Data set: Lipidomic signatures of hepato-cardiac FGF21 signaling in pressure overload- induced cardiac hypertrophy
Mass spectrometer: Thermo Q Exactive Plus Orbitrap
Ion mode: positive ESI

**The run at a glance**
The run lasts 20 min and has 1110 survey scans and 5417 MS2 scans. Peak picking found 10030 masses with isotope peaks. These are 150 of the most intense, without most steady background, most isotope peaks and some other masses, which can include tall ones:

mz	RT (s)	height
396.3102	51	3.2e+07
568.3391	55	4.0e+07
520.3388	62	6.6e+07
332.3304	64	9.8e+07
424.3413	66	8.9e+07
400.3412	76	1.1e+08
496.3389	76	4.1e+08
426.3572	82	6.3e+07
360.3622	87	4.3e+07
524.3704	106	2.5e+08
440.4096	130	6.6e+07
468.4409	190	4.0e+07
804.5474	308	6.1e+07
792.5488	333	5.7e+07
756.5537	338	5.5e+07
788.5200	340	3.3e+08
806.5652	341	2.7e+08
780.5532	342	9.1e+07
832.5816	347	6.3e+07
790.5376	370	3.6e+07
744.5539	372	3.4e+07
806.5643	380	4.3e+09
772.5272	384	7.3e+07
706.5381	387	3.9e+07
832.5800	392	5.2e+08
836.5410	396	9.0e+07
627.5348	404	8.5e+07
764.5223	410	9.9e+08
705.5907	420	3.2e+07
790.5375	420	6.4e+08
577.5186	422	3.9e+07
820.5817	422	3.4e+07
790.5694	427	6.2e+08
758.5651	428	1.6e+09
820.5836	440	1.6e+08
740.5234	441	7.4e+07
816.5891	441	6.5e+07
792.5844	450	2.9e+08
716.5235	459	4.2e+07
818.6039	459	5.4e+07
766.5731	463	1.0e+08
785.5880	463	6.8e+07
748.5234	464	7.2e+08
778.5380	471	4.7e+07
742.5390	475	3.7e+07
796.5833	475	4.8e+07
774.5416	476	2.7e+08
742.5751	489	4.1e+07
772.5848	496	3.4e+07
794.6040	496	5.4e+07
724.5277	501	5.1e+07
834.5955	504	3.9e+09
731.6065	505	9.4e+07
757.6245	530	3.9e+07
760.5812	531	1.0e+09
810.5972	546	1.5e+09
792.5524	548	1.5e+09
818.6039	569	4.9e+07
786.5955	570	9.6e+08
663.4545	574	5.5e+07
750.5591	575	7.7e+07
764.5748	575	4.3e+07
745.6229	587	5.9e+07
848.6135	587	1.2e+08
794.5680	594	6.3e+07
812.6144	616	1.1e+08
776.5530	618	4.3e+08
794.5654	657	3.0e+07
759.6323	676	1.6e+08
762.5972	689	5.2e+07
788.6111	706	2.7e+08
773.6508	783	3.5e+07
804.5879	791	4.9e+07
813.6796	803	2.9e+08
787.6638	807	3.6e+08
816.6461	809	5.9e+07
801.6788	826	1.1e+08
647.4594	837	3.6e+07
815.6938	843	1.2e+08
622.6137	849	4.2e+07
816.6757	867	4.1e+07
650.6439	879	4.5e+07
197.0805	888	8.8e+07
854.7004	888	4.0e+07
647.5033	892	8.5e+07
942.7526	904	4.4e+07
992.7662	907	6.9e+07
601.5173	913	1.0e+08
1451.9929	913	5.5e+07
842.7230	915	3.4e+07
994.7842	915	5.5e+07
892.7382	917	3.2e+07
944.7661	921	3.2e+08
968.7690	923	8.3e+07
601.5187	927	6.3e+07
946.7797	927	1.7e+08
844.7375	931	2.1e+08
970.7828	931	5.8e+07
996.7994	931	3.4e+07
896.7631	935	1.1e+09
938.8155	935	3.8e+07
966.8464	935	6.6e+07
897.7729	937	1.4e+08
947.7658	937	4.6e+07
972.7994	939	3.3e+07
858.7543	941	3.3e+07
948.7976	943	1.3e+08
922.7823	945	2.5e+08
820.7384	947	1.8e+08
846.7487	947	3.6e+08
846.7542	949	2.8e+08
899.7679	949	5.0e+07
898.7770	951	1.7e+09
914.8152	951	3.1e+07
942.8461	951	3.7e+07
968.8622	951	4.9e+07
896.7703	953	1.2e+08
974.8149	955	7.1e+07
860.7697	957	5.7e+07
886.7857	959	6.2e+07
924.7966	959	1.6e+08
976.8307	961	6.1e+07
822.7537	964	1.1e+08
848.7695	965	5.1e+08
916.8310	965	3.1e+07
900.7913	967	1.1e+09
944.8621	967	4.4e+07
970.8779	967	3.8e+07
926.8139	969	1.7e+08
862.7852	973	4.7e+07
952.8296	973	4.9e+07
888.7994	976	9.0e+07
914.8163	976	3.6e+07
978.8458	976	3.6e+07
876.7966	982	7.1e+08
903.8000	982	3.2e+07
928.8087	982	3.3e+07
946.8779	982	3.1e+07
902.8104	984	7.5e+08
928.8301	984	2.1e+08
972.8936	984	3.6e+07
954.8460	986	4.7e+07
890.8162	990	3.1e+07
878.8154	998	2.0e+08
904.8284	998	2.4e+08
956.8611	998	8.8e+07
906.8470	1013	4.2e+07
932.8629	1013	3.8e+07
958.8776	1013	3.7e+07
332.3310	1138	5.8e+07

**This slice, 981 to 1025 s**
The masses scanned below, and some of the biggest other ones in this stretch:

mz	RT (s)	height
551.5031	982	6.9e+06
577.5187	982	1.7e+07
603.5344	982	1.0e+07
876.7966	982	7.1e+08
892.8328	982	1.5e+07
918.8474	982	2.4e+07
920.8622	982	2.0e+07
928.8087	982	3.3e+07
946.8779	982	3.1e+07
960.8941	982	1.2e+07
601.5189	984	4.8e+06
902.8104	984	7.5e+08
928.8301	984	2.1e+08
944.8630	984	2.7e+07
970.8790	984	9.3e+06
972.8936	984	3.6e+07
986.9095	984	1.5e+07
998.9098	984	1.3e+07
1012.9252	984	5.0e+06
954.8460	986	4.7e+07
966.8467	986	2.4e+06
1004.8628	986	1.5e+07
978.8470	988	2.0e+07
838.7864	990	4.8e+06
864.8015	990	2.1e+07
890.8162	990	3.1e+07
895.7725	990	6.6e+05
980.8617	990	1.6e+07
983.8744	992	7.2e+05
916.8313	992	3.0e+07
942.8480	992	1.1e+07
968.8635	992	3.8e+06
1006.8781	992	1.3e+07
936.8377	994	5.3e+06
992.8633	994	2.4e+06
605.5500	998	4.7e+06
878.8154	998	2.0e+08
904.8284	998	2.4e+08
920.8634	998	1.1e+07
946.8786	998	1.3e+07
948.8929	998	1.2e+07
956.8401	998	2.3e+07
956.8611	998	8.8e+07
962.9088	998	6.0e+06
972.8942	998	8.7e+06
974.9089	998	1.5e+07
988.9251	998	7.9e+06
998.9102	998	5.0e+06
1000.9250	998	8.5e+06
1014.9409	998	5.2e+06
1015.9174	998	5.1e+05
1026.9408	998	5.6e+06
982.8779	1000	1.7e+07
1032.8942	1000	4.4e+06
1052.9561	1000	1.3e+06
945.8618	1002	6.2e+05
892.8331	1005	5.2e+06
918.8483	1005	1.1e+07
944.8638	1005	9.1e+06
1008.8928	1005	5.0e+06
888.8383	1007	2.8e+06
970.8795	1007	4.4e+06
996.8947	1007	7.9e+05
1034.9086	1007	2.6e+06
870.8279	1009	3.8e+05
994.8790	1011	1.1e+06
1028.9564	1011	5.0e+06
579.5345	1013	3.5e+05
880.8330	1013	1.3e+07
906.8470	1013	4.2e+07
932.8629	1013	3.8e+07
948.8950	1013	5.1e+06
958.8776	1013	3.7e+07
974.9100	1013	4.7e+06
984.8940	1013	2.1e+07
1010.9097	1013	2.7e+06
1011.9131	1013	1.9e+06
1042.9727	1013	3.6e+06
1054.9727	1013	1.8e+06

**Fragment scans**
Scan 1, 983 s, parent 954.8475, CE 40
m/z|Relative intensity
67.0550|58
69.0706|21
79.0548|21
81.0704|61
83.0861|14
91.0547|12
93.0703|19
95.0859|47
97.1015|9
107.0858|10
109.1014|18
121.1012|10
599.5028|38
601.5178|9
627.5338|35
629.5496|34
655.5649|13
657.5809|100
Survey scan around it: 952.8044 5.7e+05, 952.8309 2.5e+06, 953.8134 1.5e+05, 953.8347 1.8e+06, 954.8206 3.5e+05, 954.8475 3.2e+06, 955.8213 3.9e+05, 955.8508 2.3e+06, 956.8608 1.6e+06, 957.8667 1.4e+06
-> Tentative composition C61H112NO6+.
Annotated peaks:
67.0550 C5H7+
69.0706 C5H9+
79.0548 C6H7+
81.0704 C6H9+
83.0861 C6H11+
91.0547 C7H7+
93.0703 C7H9+
95.0859 C7H11+
97.1015 C7H13+
107.0858 C8H11+
109.1014 C8H13+
121.1012 C9H13+
599.5028 C39H67O4+
601.5178 C39H69O4+
627.5338 C41H71O4+
629.5496 C41H73O4+
655.5649 C43H75O4+
657.5809 C43H77O4+

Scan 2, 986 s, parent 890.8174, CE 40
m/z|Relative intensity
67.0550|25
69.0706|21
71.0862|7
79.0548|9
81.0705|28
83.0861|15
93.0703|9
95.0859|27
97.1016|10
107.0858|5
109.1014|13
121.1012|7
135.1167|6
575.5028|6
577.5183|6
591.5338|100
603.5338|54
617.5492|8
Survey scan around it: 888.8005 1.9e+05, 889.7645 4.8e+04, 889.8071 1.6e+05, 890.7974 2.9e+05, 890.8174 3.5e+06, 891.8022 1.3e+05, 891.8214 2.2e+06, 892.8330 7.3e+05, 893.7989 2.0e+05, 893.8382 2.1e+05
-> [M+NH4]+ of TG 53:2, C56H104O6 (rule-based lipid annotation).
Annotated peaks:
67.0550 C5H7+
69.0706 C5H9+
71.0862 C5H11+
79.0548 C6H7+
81.0705 C6H9+
83.0861 C6H11+
93.0703 C7H9+
95.0859 C7H11+
97.1016 C7H13+
107.0858 C8H11+
109.1014 C8H13+
121.1012 C9H13+
135.1167 C10H15+
575.5028 C37H67O4+
577.5183 C37H69O4+
591.5338 C38H71O4+
603.5338 C39H71O4+
617.5492 C40H73O4+

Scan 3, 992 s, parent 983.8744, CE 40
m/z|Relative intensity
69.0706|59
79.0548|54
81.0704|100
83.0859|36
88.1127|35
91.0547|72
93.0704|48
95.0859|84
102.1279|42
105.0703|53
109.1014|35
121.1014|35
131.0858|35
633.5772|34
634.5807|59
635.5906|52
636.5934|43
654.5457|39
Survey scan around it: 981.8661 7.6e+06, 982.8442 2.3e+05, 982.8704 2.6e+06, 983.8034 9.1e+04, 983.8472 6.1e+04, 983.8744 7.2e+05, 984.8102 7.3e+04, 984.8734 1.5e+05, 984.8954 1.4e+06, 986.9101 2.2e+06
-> Composition C62H115N2O6+; not identified further. This ion alone may not settle the call. Confidence 0.98.
Annotated peaks:
69.0706 C5H9+
79.0548 C6H7+
81.0704 C6H9+
83.0859 C6H11+
88.1127 C5H14N+
91.0547 C7H7+
93.0704 C7H9+
95.0859 C7H11+
102.1279 C6H16N+
105.0703 C8H9+
109.1014 C8H13+
121.1014 C9H13+
131.0858 C10H11+
633.5772 C36H77N2O6+
634.5807 C40H76NO4+
635.5906 C43H75N2O+
636.5934 C40H78NO4+
654.5457 C42H72NO4+

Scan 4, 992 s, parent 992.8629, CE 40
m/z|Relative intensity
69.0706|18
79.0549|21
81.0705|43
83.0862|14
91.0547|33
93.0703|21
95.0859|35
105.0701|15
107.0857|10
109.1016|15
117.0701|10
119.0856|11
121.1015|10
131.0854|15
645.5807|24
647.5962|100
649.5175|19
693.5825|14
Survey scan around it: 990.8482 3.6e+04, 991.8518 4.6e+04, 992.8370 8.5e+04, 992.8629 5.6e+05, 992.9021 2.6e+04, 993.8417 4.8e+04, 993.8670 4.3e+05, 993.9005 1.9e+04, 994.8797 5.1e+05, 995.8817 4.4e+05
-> Ion C64H114NO6+, likely [M+NH4]+ of C64H110O6; structure open. Confidence 0.97. Likely class: Glycerolipids.
Annotated peaks:
69.0706 C5H9+
79.0549 C6H7+
81.0705 C6H9+
83.0862 C6H11+
91.0547 C7H7+
93.0703 C7H9+
95.0859 C7H11+
105.0701 C8H9+
107.0857 C8H11+
109.1016 C8H13+
117.0701 C9H9+
119.0856 C9H11+
121.1015 C9H13+
131.0854 C10H11+
645.5807 C42H77O4+
647.5962 C42H79O4+
649.5175 C43H69O4+
693.5825 C46H77O4+

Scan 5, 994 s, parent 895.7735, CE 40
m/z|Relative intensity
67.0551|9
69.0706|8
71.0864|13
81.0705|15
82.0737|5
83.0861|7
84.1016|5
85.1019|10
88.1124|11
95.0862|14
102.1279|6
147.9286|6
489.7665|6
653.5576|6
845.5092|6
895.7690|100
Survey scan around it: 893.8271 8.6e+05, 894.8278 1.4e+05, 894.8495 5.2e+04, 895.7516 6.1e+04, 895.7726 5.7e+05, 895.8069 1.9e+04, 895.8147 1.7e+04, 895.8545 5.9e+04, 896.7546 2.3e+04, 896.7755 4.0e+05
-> Appears at about the same time as scan 2, and together they fit one molecule, C56H104O6, as [M+NH4]+ there and [M+Na]+ here. That would make the ion C56H104NaO6+.
Annotated peaks:
67.0551 C5H7+
69.0706 C5H9+
71.0864 C5H11+
81.0705 C6H9+
83.0861 C6H11+
85.1019 C6H13+
95.0862 C7H11+
895.7690 C56H104NaO6+ (precursor)

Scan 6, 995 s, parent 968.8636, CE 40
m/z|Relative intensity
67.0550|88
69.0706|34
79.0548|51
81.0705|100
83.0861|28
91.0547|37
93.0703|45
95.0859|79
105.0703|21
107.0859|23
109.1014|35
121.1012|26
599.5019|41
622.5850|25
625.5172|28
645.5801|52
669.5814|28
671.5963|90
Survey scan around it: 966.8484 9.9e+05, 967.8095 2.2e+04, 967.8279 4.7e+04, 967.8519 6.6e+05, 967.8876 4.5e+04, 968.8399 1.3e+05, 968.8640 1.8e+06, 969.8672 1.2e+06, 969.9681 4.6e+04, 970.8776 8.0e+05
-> [M+NH4]+ of TG 59:5, C62H110O6 (rule-based lipid annotation).
Annotated peaks:
67.0550 C5H7+
69.0706 C5H9+
79.0548 C6H7+
81.0705 C6H9+
83.0861 C6H11+
91.0547 C7H7+
93.0703 C7H9+
95.0859 C7H11+
105.0703 C8H9+
107.0859 C8H11+
109.1014 C8H13+
121.1012 C9H13+
599.5019 C39H67O4+
625.5172 C41H69O4+
645.5801 C42H77O4+
669.5814 C44H77O4+
671.5963 C44H79O4+

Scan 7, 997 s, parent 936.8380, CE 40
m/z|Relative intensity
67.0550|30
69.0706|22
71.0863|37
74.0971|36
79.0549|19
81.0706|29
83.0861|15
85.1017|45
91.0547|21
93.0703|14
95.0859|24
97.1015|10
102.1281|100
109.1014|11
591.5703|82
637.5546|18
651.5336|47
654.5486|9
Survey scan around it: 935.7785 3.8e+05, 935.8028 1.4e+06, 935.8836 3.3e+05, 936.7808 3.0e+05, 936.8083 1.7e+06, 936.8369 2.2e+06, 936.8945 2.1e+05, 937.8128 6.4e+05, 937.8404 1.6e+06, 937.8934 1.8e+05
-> Composition C61H110NO5+; not identified further. Confidence 0.93. Likely class: Glycerolipids.
Annotated peaks:
67.0550 C5H7+
69.0706 C5H9+
71.0863 C5H11+
79.0549 C6H7+
81.0706 C6H9+
83.0861 C6H11+
85.1017 C6H13+
91.0547 C7H7+
93.0703 C7H9+
95.0859 C7H11+
97.1015 C7H13+
109.1014 C8H13+
591.5703 C39H75O3+
637.5546 C43H73O3+
651.5336 C43H71O4+
654.5486 C42H72NO4+

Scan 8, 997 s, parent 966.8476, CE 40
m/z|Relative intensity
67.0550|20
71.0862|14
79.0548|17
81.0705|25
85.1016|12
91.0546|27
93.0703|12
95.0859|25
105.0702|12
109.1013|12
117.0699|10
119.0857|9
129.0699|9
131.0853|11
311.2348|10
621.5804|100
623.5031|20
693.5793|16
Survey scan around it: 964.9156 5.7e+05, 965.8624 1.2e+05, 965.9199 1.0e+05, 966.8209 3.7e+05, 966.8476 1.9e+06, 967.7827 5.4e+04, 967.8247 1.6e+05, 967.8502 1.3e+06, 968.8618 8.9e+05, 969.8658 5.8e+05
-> Level 3: TG 59:6 | C62H108O6 | [M+NH4]+.
Annotated peaks:
67.0550 C5H7+
71.0862 C5H11+
79.0548 C6H7+
81.0705 C6H9+
85.1016 C6H13+
91.0546 C7H7+
93.0703 C7H9+
95.0859 C7H11+
105.0702 C8H9+
109.1013 C8H13+
117.0699 C9H9+
119.0857 C9H11+
129.0699 C10H9+
131.0853 C10H11+
621.5804 C40H77O4+
623.5031 C41H67O4+
693.5793 C46H77O4+

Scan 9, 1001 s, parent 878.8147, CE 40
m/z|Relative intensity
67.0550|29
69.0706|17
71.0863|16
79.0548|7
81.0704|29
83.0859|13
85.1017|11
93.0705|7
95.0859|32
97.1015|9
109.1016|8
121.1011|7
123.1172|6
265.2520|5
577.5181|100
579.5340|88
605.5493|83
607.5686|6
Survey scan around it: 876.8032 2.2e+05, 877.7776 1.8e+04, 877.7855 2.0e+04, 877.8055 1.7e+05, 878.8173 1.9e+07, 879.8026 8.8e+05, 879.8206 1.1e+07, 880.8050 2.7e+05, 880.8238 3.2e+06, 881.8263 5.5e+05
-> [M+NH4]+ of TG 52:1, C55H104O6 (rule-based lipid annotation).
Annotated peaks:
67.0550 C5H7+
69.0706 C5H9+
71.0863 C5H11+
79.0548 C6H7+
81.0704 C6H9+
83.0859 C6H11+
85.1017 C6H13+
93.0705 C7H9+
95.0859 C7H11+
97.1015 C7H13+
109.1016 C8H13+
121.1011 C9H13+
123.1172 C9H15+
265.2520 C18H33O+
577.5181 C37H69O4+
579.5340 C37H71O4+
605.5493 C39H73O4+
607.5686 C39H75O4+

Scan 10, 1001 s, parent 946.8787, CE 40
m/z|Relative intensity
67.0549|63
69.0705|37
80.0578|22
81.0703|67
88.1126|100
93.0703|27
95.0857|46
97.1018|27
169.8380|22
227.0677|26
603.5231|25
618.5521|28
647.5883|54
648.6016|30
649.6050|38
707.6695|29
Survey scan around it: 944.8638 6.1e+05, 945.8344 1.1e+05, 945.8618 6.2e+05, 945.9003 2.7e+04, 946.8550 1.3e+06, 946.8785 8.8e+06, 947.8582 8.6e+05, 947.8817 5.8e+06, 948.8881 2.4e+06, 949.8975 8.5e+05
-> Composition C60H116NO6+; not identified further. Confidence 1.00. Likely class: Glycerolipids.
Annotated peaks:
67.0549 C5H7+
69.0705 C5H9+
81.0703 C6H9+
93.0703 C7H9+
95.0857 C7H11+
97.1018 C7H13+
603.5231 C38H69NO4+•
647.5883 C41H77NO4+•

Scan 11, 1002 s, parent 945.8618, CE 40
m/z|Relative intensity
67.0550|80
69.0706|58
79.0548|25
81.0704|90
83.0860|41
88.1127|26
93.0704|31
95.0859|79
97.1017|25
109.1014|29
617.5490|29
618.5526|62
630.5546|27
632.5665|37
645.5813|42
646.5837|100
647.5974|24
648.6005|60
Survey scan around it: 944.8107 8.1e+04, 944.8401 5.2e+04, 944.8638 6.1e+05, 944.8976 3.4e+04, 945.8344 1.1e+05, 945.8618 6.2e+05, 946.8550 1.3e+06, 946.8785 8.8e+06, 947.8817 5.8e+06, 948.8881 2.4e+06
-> Composition C59H113N2O6+; not identified further. This ion alone may not settle the call. Confidence 0.92.
Annotated peaks:
67.0550 C5H7+
69.0706 C5H9+
79.0548 C6H7+
81.0704 C6H9+
83.0860 C6H11+
88.1127 C5H14N+
93.0704 C7H9+
95.0859 C7H11+
97.1017 C7H13+
109.1014 C8H13+
632.5665 C40H74NO4+

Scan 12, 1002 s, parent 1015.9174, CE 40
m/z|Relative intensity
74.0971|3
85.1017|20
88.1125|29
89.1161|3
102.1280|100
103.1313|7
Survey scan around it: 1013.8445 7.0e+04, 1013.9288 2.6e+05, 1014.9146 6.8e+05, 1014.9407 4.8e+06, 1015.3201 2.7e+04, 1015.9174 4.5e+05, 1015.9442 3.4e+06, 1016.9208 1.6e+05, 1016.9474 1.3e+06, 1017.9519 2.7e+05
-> Low-mass fragments fit 102.1280 C6H16N+, 88.1125 C5H14N+, 85.1017 C6H13+. The spectrum may be mixed.

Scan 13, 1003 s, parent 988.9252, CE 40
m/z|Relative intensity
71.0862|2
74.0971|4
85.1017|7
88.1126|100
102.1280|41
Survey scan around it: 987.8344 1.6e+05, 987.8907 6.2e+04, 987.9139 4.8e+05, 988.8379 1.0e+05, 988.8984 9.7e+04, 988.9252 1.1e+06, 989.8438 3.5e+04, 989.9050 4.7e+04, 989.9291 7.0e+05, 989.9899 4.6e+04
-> Composition C63H122NO6+; not identified further. Confidence 0.91. Likely class: Glycerolipids.
Annotated peaks:
85.1017 C6H13+

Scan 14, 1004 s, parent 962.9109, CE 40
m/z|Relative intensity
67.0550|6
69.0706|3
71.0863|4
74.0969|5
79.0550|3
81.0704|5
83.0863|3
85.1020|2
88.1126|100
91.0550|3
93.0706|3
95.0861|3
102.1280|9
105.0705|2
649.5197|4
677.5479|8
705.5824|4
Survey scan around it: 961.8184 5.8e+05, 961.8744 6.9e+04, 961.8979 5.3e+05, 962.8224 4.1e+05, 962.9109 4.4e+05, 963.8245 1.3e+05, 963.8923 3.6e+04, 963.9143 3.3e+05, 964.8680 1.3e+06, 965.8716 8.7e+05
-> Composition C61H120NO6+; not identified further. Confidence 0.97. Likely class: Glycerolipids.
Annotated peaks:
67.0550 C5H7+
81.0704 C6H9+

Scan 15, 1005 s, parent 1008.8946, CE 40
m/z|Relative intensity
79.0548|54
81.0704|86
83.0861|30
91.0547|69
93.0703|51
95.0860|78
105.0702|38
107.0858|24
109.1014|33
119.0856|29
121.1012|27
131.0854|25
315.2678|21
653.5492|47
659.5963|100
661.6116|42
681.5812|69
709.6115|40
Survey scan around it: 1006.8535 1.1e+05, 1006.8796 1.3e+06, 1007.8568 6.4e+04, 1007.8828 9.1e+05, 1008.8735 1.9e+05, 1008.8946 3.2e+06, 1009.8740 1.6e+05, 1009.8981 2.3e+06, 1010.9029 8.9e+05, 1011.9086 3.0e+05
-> [M+NH4]+ of TG 62:6, C65H114O6 (rule-based lipid annotation).
Annotated peaks:
79.0548 C6H7+
81.0704 C6H9+
83.0861 C6H11+
91.0547 C7H7+
93.0703 C7H9+
95.0860 C7H11+
105.0702 C8H9+
107.0858 C8H11+
109.1014 C8H13+
119.0856 C9H11+
121.1012 C9H13+
131.0854 C10H11+
315.2678 C22H35O+
653.5492 C43H73O4+
659.5963 C43H79O4+
661.6116 C43H81O4+
681.5812 C45H77O4+
709.6115 C47H81O4+

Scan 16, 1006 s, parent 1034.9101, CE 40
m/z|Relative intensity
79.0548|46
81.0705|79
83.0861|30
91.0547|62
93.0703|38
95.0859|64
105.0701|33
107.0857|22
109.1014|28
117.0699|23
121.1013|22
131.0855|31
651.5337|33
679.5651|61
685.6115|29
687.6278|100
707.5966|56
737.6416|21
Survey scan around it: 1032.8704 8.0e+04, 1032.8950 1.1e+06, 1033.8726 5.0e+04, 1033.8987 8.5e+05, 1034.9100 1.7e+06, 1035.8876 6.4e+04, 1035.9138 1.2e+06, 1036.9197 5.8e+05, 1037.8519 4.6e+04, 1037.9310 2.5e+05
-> Ion C67H120NO6+, likely [M+NH4]+ of C67H116O6; structure open. Confidence 0.94. Likely class: Glycerolipids.
Annotated peaks:
79.0548 C6H7+
81.0705 C6H9+
83.0861 C6H11+
91.0547 C7H7+
93.0703 C7H9+
95.0859 C7H11+
105.0701 C8H9+
107.0857 C8H11+
109.1014 C8H13+
117.0699 C9H9+
121.1013 C9H13+
131.0855 C10H11+
651.5337 C43H71O4+
679.5651 C45H75O4+
685.6115 C45H81O4+
687.6278 C45H83O4+
707.5966 C47H79O4+

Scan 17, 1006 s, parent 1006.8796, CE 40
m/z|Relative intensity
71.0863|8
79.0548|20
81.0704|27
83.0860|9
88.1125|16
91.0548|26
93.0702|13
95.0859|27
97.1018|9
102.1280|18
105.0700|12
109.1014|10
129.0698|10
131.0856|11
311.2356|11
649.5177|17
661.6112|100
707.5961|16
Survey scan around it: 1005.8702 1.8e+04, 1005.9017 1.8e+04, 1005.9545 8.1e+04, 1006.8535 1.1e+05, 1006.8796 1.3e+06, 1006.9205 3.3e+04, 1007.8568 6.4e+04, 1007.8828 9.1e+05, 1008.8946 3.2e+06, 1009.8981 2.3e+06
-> Composition C65H116NO6+; not identified further. Confidence 0.99. Likely class: Glycerolipids.
Annotated peaks:
71.0863 C5H11+
79.0548 C6H7+
81.0704 C6H9+
83.0860 C6H11+
91.0548 C7H7+
93.0702 C7H9+
95.0859 C7H11+
97.1018 C7H13+
105.0700 C8H9+
109.1014 C8H13+
129.0698 C10H9+
131.0856 C10H11+
649.5177 C43H69O4+
661.6112 C43H81O4+
707.5961 C47H79O4+

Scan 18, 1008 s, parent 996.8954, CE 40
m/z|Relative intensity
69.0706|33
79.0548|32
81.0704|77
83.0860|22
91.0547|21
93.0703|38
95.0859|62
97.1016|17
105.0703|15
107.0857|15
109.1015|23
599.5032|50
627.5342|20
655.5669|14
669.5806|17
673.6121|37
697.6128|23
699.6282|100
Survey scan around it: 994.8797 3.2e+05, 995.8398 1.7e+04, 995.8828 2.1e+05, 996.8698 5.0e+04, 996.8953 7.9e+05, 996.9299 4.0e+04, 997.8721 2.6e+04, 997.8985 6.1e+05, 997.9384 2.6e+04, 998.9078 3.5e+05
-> Composition C64H118NO6+; not identified further. Confidence 0.98. Likely class: Glycerolipids.
Annotated peaks:
69.0706 C5H9+
79.0548 C6H7+
81.0704 C6H9+
83.0860 C6H11+
91.0547 C7H7+
93.0703 C7H9+
95.0859 C7H11+
97.1016 C7H13+
105.0703 C8H9+
107.0857 C8H11+
109.1015 C8H13+
599.5032 C39H67O4+
627.5342 C41H71O4+
655.5669 C43H75O4+
669.5806 C44H77O4+
673.6121 C44H81O4+
697.6128 C46H81O4+
699.6282 C46H83O4+

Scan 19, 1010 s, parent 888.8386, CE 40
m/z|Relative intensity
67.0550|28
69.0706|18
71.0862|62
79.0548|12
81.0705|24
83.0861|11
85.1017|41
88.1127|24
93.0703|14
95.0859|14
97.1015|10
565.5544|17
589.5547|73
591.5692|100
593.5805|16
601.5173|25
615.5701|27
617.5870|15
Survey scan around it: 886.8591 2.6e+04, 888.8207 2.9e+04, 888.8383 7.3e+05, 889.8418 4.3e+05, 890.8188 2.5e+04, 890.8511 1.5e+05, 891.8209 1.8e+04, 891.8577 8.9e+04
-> Composition C57H110NO5+; not identified further. Confidence 0.92. Likely class: Glycerolipids.
Annotated peaks:
67.0550 C5H7+
69.0706 C5H9+
71.0862 C5H11+
79.0548 C6H7+
81.0705 C6H9+
83.0861 C6H11+
85.1017 C6H13+
93.0703 C7H9+
95.0859 C7H11+
97.1015 C7H13+
565.5544 C37H73O3+
589.5547 C39H73O3+
591.5692 C39H75O3+
615.5701 C41H75O3+
617.5870 C41H77O3+

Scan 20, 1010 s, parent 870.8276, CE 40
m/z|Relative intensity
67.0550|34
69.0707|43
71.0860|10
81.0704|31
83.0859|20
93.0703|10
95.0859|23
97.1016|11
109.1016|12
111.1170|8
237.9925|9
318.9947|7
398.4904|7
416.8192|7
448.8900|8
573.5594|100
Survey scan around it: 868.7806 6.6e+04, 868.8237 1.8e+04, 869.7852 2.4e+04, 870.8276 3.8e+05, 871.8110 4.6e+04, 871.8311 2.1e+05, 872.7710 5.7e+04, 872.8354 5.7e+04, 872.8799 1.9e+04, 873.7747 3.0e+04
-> Tentative composition C57H108NO4+. This ion alone may not settle the call. Confidence 0.73.
Annotated peaks:
67.0550 C5H7+
69.0707 C5H9+
71.0860 C5H11+
81.0704 C6H9+
83.0859 C6H11+
93.0703 C7H9+
95.0859 C7H11+
97.1016 C7H13+
109.1016 C8H13+
111.1170 C8H15+
573.5594 C39H73O2+

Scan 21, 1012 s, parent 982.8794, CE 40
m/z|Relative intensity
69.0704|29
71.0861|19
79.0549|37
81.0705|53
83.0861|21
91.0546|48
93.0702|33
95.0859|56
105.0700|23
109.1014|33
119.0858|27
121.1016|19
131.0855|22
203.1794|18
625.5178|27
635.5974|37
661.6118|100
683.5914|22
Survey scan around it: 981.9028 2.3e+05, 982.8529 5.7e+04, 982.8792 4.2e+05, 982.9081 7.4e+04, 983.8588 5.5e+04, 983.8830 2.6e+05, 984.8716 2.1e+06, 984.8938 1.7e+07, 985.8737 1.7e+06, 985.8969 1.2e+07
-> Tentative composition C63H116NO6+.
Annotated peaks:
69.0704 C5H9+
71.0861 C5H11+
79.0549 C6H7+
81.0705 C6H9+
83.0861 C6H11+
91.0546 C7H7+
93.0702 C7H9+
95.0859 C7H11+
105.0700 C8H9+
109.1014 C8H13+
119.0858 C9H11+
121.1016 C9H13+
131.0855 C10H11+
203.1794 C15H23+
625.5178 C41H69O4+
635.5974 C41H79O4+
661.6118 C43H81O4+

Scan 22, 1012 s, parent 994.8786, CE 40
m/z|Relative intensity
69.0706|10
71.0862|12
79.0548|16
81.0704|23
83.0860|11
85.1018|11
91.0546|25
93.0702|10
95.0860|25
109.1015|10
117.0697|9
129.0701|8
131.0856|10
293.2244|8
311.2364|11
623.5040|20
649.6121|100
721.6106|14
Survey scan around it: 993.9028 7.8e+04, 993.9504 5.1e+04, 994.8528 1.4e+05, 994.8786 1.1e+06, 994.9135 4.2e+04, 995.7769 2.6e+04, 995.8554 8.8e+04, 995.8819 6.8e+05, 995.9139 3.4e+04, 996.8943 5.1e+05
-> [M+NH4]+ of TG 61:6, C64H112O6 (rule-based lipid annotation).
Annotated peaks:
69.0706 C5H9+
71.0862 C5H11+
79.0548 C6H7+
81.0704 C6H9+
83.0860 C6H11+
85.1018 C6H13+
91.0546 C7H7+
93.0702 C7H9+
95.0860 C7H11+
109.1015 C8H13+
117.0697 C9H9+
129.0701 C10H9+
131.0856 C10H11+
311.2364 C22H31O+
623.5040 C41H67O4+
649.6121 C42H81O4+
721.6106 C48H81O4+

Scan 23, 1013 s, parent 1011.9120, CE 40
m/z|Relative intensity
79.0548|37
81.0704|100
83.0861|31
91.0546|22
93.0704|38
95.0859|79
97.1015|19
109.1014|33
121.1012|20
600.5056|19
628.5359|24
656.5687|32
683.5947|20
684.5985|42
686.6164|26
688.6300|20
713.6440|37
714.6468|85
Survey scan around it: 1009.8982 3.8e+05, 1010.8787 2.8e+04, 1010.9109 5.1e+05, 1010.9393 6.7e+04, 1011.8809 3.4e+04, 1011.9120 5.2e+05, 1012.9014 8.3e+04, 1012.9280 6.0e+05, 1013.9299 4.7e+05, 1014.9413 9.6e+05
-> Tentative composition C64H119N2O6+. This ion alone may not settle the call. Confidence 0.75.
Annotated peaks:
79.0548 C6H7+
81.0704 C6H9+
83.0861 C6H11+
91.0546 C7H7+
93.0704 C7H9+
95.0859 C7H11+
97.1015 C7H13+
109.1014 C8H13+
121.1012 C9H13+
683.5947 C40H79N2O6+
684.5985 C44H78NO4+
688.6300 C44H82NO4+

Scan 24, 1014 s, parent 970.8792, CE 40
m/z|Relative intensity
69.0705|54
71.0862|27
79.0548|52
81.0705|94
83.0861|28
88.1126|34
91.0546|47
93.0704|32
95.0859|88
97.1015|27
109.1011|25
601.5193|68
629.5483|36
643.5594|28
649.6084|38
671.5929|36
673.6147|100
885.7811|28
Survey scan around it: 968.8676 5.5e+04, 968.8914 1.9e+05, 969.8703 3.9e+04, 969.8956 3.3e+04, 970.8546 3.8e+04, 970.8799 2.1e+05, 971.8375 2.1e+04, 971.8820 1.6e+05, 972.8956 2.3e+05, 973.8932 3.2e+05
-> Composition C62H116NO6+; not identified further. Confidence 0.92. Likely class: Glycerolipids.
Annotated peaks:
69.0705 C5H9+
71.0862 C5H11+
79.0548 C6H7+
81.0705 C6H9+
83.0861 C6H11+
91.0546 C7H7+
93.0704 C7H9+
95.0859 C7H11+
97.1015 C7H13+
109.1011 C8H13+
601.5193 C39H69O4+
629.5483 C41H73O4+
643.5594 C41H73NO4+•
673.6147 C44H81O4+
885.7811 C56H103NO6+•

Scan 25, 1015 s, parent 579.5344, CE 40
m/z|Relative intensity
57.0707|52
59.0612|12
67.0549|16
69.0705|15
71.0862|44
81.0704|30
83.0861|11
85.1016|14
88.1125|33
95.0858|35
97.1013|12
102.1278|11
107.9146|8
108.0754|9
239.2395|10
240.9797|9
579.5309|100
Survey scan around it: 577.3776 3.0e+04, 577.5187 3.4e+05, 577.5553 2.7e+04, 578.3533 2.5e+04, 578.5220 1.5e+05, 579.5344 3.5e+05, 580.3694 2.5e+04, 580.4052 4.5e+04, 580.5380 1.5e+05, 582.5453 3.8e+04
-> Low-mass fragments fit 102.1278 C6H16N+, 97.1013 C7H13+, 95.0858 C7H11+, 88.1125 C5H14N+, 85.1016 C6H13+, 83.0861 C6H11+, 81.0704 C6H9+, 71.0862 C5H11+, 69.0705 C5H9+, 67.0549 C5H7+, 59.0612 C2H7N2+, 57.0707 C4H9+.

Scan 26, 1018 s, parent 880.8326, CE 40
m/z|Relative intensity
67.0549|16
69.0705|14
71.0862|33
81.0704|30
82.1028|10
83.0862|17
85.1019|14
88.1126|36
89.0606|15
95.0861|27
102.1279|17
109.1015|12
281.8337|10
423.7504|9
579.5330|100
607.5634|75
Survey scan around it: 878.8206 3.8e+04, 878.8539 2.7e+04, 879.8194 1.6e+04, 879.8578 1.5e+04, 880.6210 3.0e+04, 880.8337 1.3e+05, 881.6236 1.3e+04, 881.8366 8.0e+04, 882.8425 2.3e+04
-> Composition C55H110NO6+; not identified further. Confidence 1.00. Likely class: Glycerolipids.
Annotated peaks:
67.0549 C5H7+
69.0705 C5H9+
71.0862 C5H11+
81.0704 C6H9+
83.0862 C6H11+
85.1019 C6H13+
95.0861 C7H11+
109.1015 C8H13+
579.5330 C37H71O4+

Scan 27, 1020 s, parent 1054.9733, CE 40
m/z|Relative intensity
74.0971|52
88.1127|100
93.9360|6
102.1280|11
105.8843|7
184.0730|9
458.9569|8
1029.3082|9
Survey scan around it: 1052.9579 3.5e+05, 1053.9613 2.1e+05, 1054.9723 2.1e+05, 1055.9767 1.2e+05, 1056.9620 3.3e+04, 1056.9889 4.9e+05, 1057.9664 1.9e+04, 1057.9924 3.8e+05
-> Low-mass fragments fit 102.1280 C6H16N+, 88.1127 C5H14N+, 74.0971 C4H12N+.

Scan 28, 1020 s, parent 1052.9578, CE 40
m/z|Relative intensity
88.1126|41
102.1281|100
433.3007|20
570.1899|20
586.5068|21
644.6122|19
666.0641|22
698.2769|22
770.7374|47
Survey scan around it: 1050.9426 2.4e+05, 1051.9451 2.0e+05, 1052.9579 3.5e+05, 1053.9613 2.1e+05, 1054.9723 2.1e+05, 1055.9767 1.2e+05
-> Tentative composition C68H126NO6+. Confidence 0.65.
Annotated peaks:
433.3007 C29H39NO2+•
586.5068 C34H68NO6+
644.6122 C43H80O3+•

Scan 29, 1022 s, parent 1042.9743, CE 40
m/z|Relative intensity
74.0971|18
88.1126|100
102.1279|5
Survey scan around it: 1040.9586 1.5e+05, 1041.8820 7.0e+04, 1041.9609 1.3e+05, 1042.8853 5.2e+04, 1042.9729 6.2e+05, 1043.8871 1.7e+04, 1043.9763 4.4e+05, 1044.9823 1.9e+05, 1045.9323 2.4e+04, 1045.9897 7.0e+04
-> Tentative composition C67H128NO6+. Confidence 0.60.

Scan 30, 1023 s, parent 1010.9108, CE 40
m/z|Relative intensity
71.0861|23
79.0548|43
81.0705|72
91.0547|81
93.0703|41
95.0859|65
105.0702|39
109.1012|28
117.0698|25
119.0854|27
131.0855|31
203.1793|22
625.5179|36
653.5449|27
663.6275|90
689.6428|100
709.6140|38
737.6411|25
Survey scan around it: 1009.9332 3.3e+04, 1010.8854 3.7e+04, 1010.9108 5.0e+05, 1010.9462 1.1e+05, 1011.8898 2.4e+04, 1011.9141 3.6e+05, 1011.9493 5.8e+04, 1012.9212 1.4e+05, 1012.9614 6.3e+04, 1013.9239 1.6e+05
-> Tentative composition C65H120NO6+.
Annotated peaks:
71.0861 C5H11+
79.0548 C6H7+
81.0705 C6H9+
91.0547 C7H7+
93.0703 C7H9+
95.0859 C7H11+
105.0702 C8H9+
109.1012 C8H13+
117.0698 C9H9+
119.0854 C9H11+
131.0855 C10H11+
203.1793 C15H23+
625.5179 C41H69O4+
663.6275 C43H83O4+
689.6428 C45H85O4+
709.6140 C47H81O4+

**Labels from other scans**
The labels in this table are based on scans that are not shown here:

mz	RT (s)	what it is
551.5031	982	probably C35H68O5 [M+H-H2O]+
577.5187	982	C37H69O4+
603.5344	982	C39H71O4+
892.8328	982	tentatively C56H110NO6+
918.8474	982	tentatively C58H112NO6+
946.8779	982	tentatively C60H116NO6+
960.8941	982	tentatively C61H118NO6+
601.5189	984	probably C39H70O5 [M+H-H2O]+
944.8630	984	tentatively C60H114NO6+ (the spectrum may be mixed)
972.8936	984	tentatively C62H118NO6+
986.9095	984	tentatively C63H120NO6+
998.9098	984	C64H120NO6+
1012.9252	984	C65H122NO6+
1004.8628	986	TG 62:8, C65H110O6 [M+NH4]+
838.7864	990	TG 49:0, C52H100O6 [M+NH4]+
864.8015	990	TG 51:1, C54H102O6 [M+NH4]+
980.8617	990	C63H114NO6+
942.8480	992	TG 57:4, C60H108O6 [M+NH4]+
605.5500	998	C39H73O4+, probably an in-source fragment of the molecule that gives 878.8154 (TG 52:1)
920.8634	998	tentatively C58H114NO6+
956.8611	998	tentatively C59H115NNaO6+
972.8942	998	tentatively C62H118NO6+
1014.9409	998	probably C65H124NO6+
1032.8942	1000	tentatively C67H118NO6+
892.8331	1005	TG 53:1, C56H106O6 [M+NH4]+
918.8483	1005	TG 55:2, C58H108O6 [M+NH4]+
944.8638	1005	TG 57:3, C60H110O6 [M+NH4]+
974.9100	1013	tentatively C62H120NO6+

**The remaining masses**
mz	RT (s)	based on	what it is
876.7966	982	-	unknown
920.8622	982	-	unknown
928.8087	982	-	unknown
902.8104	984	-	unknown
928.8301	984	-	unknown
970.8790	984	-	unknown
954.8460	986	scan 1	tentatively C61H112NO6+
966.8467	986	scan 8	TG 59:6, C62H108O6 [M+NH4]+
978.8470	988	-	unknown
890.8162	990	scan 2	TG 53:2, C56H104O6 [M+NH4]+
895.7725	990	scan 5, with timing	probably [M+Na]+ of the molecule that gives 890.8162 (TG 53:2)
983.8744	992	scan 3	probably C62H115N2O6+
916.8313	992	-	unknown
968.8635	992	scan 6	TG 59:5, C62H110O6 [M+NH4]+
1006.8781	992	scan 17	C65H116NO6+
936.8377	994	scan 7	C61H110NO5+
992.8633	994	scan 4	probably C64H110O6 [M+NH4]+
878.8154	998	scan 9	TG 52:1, C55H104O6 [M+NH4]+
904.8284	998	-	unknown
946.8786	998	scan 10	C60H116NO6+
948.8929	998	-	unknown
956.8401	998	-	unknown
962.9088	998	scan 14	C61H120NO6+
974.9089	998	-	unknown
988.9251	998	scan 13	C63H122NO6+
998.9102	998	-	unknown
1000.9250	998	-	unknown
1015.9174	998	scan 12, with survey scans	probably an isotope peak of 1014.9141
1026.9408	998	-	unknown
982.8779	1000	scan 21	tentatively C63H116NO6+
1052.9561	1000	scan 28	tentatively C68H126NO6+
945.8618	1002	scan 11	probably C59H113N2O6+
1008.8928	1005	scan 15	TG 62:6, C65H114O6 [M+NH4]+
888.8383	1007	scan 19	C57H110NO5+
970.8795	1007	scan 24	C62H116NO6+
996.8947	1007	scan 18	C64H118NO6+
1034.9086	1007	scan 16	probably C67H116O6 [M+NH4]+
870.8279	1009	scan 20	tentatively C57H108NO4+
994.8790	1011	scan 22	TG 61:6, C64H112O6 [M+NH4]+
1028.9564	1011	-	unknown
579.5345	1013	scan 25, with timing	probably an in-source fragment of the molecule that gives 880.8330 (C55H110NO6+)
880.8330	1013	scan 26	C55H110NO6+
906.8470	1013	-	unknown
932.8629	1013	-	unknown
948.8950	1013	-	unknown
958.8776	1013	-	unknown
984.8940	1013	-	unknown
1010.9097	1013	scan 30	tentatively C65H120NO6+
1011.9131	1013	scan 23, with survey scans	probably an isotope peak of 1010.9097, and not the ion that its scan alone suggests
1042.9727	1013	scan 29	tentatively C67H128NO6+
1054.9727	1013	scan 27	unknown

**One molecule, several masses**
- At 990 s, 2 masses probably come from one molecule, TG 53:2 (C56H104O6): 890.8162 [M+NH4]+ and 895.7725 [M+Na]+.
- At 998 s, 2 masses probably come from one molecule, TG 52:1 (C55H104O6): 878.8154 [M+NH4]+ and 605.5500 fragment.